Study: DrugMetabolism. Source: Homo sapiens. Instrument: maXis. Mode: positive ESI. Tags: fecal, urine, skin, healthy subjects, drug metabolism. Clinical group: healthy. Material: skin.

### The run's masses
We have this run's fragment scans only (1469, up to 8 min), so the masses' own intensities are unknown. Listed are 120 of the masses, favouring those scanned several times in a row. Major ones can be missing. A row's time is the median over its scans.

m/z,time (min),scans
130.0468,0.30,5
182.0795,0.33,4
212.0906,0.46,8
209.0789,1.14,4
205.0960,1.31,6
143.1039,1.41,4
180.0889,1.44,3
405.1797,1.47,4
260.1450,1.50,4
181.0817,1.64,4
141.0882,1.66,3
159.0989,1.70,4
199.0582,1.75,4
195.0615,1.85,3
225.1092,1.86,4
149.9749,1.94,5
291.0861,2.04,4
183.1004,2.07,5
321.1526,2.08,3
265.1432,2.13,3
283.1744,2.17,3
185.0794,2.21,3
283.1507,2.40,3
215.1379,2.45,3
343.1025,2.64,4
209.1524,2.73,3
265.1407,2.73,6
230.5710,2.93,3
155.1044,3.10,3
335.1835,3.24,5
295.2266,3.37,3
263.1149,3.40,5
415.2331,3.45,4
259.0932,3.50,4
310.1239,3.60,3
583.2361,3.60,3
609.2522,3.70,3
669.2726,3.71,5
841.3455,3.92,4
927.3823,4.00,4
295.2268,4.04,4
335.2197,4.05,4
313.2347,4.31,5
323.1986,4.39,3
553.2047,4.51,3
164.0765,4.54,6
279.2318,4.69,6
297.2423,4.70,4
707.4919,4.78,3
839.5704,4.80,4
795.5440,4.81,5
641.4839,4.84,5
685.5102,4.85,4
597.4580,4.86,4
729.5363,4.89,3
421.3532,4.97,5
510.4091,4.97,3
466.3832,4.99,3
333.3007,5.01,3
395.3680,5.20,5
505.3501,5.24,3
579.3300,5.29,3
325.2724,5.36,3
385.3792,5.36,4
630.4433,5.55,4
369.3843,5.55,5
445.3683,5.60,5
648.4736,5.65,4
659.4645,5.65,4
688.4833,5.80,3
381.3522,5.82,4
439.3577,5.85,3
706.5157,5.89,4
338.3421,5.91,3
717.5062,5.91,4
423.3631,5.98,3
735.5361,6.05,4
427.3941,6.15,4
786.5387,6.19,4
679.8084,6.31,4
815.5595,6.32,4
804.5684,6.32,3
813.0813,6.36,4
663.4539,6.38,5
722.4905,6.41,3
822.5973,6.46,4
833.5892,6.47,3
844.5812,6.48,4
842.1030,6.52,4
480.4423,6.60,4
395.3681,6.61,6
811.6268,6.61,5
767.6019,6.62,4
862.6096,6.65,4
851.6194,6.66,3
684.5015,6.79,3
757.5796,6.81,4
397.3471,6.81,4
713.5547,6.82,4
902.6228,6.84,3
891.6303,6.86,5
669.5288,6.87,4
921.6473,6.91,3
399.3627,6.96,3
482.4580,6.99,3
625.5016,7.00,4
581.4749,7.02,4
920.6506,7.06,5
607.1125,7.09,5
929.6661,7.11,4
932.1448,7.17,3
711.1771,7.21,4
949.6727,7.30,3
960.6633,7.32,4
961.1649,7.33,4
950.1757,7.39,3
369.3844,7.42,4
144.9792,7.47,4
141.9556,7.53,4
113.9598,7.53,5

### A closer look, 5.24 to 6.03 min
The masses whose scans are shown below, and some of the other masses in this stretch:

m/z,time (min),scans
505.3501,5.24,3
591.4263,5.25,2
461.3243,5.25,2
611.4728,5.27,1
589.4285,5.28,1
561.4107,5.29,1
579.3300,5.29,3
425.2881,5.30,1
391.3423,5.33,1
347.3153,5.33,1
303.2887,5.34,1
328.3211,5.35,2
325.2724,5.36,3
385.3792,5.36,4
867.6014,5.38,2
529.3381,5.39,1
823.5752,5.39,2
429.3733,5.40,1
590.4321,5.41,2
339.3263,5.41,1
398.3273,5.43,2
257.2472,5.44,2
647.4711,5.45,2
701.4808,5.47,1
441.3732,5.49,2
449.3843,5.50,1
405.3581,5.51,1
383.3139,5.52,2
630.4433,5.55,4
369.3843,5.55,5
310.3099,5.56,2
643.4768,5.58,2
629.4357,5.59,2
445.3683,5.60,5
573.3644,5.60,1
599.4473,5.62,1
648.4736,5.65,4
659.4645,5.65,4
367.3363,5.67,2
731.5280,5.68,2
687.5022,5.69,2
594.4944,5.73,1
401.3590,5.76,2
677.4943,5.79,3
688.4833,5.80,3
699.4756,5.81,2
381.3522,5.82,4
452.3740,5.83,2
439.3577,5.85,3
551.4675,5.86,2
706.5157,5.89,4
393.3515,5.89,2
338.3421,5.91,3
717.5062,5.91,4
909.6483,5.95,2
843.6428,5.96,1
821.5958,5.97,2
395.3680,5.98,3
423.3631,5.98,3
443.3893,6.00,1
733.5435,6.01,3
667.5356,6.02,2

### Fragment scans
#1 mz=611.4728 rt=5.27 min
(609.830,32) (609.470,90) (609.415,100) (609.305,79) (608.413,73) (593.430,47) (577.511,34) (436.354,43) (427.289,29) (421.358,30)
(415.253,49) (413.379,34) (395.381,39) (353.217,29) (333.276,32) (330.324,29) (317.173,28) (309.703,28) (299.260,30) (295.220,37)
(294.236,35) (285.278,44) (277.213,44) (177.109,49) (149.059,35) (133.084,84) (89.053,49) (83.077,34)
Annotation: Best ion formula, uncertain: C32H67O10+. This scan alone may not settle the call.

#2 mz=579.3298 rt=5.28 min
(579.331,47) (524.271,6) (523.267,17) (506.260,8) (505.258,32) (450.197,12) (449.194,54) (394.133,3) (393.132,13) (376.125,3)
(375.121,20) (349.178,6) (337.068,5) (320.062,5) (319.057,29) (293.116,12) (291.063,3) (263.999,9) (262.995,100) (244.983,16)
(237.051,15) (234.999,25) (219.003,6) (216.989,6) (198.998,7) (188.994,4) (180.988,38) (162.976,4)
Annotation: Best ion formula, uncertain: C28H52O10P+.
Annotated peaks: 180.988 = C4H6O6P+; 198.998 = C4H8O7P+; 216.989 = C7H6O6P+; 219.003 = C7H8O6P+; 234.999 = C7H8O7P+; 244.983 = C8H6O7P+; 337.068 = C12H18O9P+; 349.178 = C16H30O6P+; 393.132 = C16H26O9P+; 449.194 = C20H34O9P+; 505.258 = C24H42O9P+; 523.267 = C24H44O10P+; 579.331 = C28H52O10P+ (precursor)

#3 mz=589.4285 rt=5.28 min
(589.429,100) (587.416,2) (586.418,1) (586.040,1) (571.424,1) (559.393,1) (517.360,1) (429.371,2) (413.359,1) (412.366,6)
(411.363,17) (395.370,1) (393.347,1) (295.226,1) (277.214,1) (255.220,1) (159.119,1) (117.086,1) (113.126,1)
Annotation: Best ion formula, uncertain: C30H62NaO9+. Another ion of the same compound would help confirm this.

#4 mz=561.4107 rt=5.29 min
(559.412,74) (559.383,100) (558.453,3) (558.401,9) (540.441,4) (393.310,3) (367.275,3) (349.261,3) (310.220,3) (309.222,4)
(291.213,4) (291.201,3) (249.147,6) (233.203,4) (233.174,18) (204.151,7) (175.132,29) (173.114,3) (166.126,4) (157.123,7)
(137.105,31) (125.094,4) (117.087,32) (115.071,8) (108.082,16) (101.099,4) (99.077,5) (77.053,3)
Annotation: Best ion formula, uncertain: C34H57O6+. This scan alone may not settle the call. Some main peaks are unassigned, so the spectrum may be mixed.

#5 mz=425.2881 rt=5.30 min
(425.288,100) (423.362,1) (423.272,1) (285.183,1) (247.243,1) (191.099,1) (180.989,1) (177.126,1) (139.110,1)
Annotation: Best ion formula, uncertain: C22H42NaO6+. Another ion of the same compound would help confirm this.

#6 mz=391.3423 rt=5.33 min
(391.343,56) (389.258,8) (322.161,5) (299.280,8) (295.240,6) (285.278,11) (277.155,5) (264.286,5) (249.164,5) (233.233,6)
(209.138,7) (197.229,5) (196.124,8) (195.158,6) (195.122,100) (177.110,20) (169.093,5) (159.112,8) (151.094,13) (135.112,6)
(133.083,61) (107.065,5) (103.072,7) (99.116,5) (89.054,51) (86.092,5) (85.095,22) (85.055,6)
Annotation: Likely formula C22H46O5 ([M+H]+, ion C22H47O5+).

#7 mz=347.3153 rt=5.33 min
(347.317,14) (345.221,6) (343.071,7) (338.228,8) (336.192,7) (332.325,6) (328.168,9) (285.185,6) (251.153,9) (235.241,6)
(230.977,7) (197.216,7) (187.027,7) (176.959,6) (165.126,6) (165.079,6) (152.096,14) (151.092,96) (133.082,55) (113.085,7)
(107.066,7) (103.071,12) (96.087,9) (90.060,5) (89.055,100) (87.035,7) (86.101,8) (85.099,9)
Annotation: The ion is C20H43O4+. This scan alone may not settle the call. Some main peaks are unassigned, so the spectrum may be mixed.

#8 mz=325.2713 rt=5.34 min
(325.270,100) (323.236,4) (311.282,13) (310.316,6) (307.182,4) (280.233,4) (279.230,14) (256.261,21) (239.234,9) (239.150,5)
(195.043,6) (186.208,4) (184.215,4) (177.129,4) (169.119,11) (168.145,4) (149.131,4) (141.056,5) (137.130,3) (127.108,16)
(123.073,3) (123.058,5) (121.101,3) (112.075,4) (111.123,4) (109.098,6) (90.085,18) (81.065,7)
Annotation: Best ion formula, uncertain: C20H37O3+. This scan alone may not settle the call.

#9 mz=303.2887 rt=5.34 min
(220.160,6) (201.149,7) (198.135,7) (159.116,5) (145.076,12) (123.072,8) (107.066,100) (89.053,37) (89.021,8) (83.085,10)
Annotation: The ion is C18H39O3+. This scan alone may not settle the call. Some main peaks are unassigned, so the spectrum may be mixed.

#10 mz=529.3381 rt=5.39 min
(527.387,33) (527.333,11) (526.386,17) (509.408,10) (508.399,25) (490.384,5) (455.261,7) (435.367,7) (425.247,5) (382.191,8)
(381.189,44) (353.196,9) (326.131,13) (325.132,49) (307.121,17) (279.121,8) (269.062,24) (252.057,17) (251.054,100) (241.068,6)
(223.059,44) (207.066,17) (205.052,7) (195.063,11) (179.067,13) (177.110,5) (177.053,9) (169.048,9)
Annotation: Best ion formula, uncertain: C28H49O9+.

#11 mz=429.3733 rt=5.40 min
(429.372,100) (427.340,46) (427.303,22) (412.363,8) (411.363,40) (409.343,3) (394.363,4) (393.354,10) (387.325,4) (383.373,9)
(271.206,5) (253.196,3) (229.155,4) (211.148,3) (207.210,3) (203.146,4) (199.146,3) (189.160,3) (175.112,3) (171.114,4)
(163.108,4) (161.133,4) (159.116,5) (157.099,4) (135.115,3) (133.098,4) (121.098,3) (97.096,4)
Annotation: Best ion formula, uncertain: C29H49O2+.

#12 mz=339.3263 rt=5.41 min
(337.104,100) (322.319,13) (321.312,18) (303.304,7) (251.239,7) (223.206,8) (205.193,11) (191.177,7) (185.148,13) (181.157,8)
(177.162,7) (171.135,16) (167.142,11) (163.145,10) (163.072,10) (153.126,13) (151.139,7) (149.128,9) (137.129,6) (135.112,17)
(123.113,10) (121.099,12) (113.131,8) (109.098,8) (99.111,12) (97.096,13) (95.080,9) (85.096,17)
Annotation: The ion is C22H43O2+. Some main peaks are unassigned, so the spectrum may be mixed.

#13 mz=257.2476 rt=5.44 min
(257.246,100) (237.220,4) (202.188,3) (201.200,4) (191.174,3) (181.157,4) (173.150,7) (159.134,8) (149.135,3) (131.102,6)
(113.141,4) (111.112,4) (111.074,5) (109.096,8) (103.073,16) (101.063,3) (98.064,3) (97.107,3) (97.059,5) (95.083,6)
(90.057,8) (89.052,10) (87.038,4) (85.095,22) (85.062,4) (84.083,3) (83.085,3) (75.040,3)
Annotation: Best ion formula, uncertain: C16H33O2+.

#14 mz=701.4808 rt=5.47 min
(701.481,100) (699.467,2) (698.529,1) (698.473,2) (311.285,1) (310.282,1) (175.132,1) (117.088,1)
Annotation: Best ion formula, uncertain: C36H70NaO11+. This scan alone may not settle the call.

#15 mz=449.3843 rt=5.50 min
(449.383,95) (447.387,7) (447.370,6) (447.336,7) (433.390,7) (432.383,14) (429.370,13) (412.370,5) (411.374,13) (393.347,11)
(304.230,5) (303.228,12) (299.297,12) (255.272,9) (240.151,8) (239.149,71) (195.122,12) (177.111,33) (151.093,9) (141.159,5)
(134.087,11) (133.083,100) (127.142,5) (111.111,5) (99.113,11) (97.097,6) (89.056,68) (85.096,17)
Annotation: Best ion formula, uncertain: C25H53O6+. This scan alone may not settle the call.

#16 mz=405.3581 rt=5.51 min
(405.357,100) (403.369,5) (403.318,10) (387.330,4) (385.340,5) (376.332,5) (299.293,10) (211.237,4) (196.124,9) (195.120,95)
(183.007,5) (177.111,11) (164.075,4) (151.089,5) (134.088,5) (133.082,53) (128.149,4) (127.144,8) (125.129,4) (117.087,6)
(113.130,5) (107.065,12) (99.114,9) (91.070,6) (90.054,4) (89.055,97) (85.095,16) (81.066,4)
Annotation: The ion is C23H49O5+. This scan alone may not settle the call. Some main peaks are unassigned, so the spectrum may be mixed.

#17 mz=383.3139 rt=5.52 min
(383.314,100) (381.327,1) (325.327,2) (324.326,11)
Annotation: Best ion formula, uncertain: C21H44NaO4+. Another ion of the same compound would help confirm this.

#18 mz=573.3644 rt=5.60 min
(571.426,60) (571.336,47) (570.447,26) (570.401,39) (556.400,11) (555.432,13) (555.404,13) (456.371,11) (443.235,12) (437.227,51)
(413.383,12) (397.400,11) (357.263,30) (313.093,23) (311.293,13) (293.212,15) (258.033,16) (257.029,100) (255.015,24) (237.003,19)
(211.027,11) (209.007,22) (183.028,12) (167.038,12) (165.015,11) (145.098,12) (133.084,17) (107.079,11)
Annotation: Best ion formula, uncertain: C30H53O10+. This scan alone may not settle the call.

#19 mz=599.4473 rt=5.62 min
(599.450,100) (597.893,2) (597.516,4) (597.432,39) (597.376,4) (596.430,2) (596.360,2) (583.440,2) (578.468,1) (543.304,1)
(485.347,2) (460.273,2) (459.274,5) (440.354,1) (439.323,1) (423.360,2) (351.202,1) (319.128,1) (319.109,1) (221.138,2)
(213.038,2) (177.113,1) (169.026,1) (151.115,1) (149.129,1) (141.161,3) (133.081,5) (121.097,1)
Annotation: Best ion formula, uncertain: C32H64NaO8+. Another ion of the same compound would help confirm this.

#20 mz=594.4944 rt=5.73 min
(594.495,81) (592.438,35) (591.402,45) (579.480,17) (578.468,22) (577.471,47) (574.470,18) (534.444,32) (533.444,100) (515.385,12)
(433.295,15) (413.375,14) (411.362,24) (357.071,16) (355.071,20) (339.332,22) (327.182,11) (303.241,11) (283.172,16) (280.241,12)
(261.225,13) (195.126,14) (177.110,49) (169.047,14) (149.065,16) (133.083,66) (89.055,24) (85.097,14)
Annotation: Best ion formula, uncertain: C32H68NO8+. Another ion of the same compound would help confirm this.

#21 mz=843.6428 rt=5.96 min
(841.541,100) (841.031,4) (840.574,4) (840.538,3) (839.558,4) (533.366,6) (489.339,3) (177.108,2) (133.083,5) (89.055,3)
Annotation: Best ion formula, uncertain: C44H91O14+. This scan alone may not settle the call. Some main peaks are unassigned, so the spectrum may be mixed.

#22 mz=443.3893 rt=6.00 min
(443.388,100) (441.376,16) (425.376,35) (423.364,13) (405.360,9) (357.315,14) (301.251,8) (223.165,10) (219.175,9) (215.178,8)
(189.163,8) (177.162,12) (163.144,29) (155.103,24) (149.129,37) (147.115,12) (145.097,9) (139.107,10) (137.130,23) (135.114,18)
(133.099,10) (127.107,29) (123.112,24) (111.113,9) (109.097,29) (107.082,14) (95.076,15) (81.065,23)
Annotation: The ion is C30H51O2+.

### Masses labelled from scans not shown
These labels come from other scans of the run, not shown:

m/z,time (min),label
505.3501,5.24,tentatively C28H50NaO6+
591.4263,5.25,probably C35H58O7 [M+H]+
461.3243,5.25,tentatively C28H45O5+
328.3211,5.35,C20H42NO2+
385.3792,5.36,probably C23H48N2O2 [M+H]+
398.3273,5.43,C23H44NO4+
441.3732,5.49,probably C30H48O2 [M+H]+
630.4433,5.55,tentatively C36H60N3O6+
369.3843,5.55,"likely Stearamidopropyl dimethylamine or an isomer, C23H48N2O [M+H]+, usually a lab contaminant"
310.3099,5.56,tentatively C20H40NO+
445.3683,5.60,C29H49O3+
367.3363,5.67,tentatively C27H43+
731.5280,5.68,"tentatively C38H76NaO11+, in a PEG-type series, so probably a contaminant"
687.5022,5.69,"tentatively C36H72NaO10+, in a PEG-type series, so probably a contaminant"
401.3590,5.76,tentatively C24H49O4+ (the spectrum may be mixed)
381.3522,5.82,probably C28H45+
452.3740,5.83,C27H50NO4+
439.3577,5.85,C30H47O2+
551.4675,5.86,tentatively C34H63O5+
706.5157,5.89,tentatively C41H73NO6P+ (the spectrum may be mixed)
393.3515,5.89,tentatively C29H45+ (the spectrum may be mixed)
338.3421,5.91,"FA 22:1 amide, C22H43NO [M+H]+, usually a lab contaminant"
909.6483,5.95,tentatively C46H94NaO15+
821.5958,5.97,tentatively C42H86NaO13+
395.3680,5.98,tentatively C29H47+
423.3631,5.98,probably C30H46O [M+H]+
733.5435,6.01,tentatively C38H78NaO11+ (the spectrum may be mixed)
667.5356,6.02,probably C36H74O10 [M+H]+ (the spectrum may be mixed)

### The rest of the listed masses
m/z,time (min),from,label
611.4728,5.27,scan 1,tentatively C32H67O10+
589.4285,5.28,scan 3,tentatively C30H62NaO9+
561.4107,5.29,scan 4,tentatively C34H57O6+ (the spectrum may be mixed)
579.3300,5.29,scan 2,tentatively C28H52O10P+
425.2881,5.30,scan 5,tentatively C22H42NaO6+
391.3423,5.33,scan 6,probably C22H46O5 [M+H]+
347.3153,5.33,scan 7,probably C20H43O4+ (the spectrum may be mixed)
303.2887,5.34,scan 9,probably C18H39O3+ (the spectrum may be mixed)
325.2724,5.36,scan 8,tentatively C20H37O3+
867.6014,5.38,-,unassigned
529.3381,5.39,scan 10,tentatively C28H49O9+
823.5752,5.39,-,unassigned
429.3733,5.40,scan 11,tentatively C29H49O2+
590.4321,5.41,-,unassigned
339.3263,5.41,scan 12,probably C22H43O2+ (the spectrum may be mixed)
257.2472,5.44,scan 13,tentatively C16H33O2+
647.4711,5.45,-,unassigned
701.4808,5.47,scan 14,tentatively C36H70NaO11+
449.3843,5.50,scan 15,tentatively C25H53O6+
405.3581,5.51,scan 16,probably C23H49O5+ (the spectrum may be mixed)
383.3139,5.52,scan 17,tentatively C21H44NaO4+
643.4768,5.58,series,"probably a PEG-type polymer or detergent, one of a series with steps of C2H4O"
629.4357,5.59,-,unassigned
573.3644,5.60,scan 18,tentatively C30H53O10+
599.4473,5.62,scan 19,"tentatively C32H64NaO8+, in a PEG-type series, so probably a contaminant"
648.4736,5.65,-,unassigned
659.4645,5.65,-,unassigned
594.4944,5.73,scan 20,tentatively C32H68NO8+
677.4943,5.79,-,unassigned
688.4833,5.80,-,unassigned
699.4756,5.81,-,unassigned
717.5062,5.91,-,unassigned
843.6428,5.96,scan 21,tentatively C44H91O14+ (the spectrum may be mixed)
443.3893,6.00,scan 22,probably C30H51O2+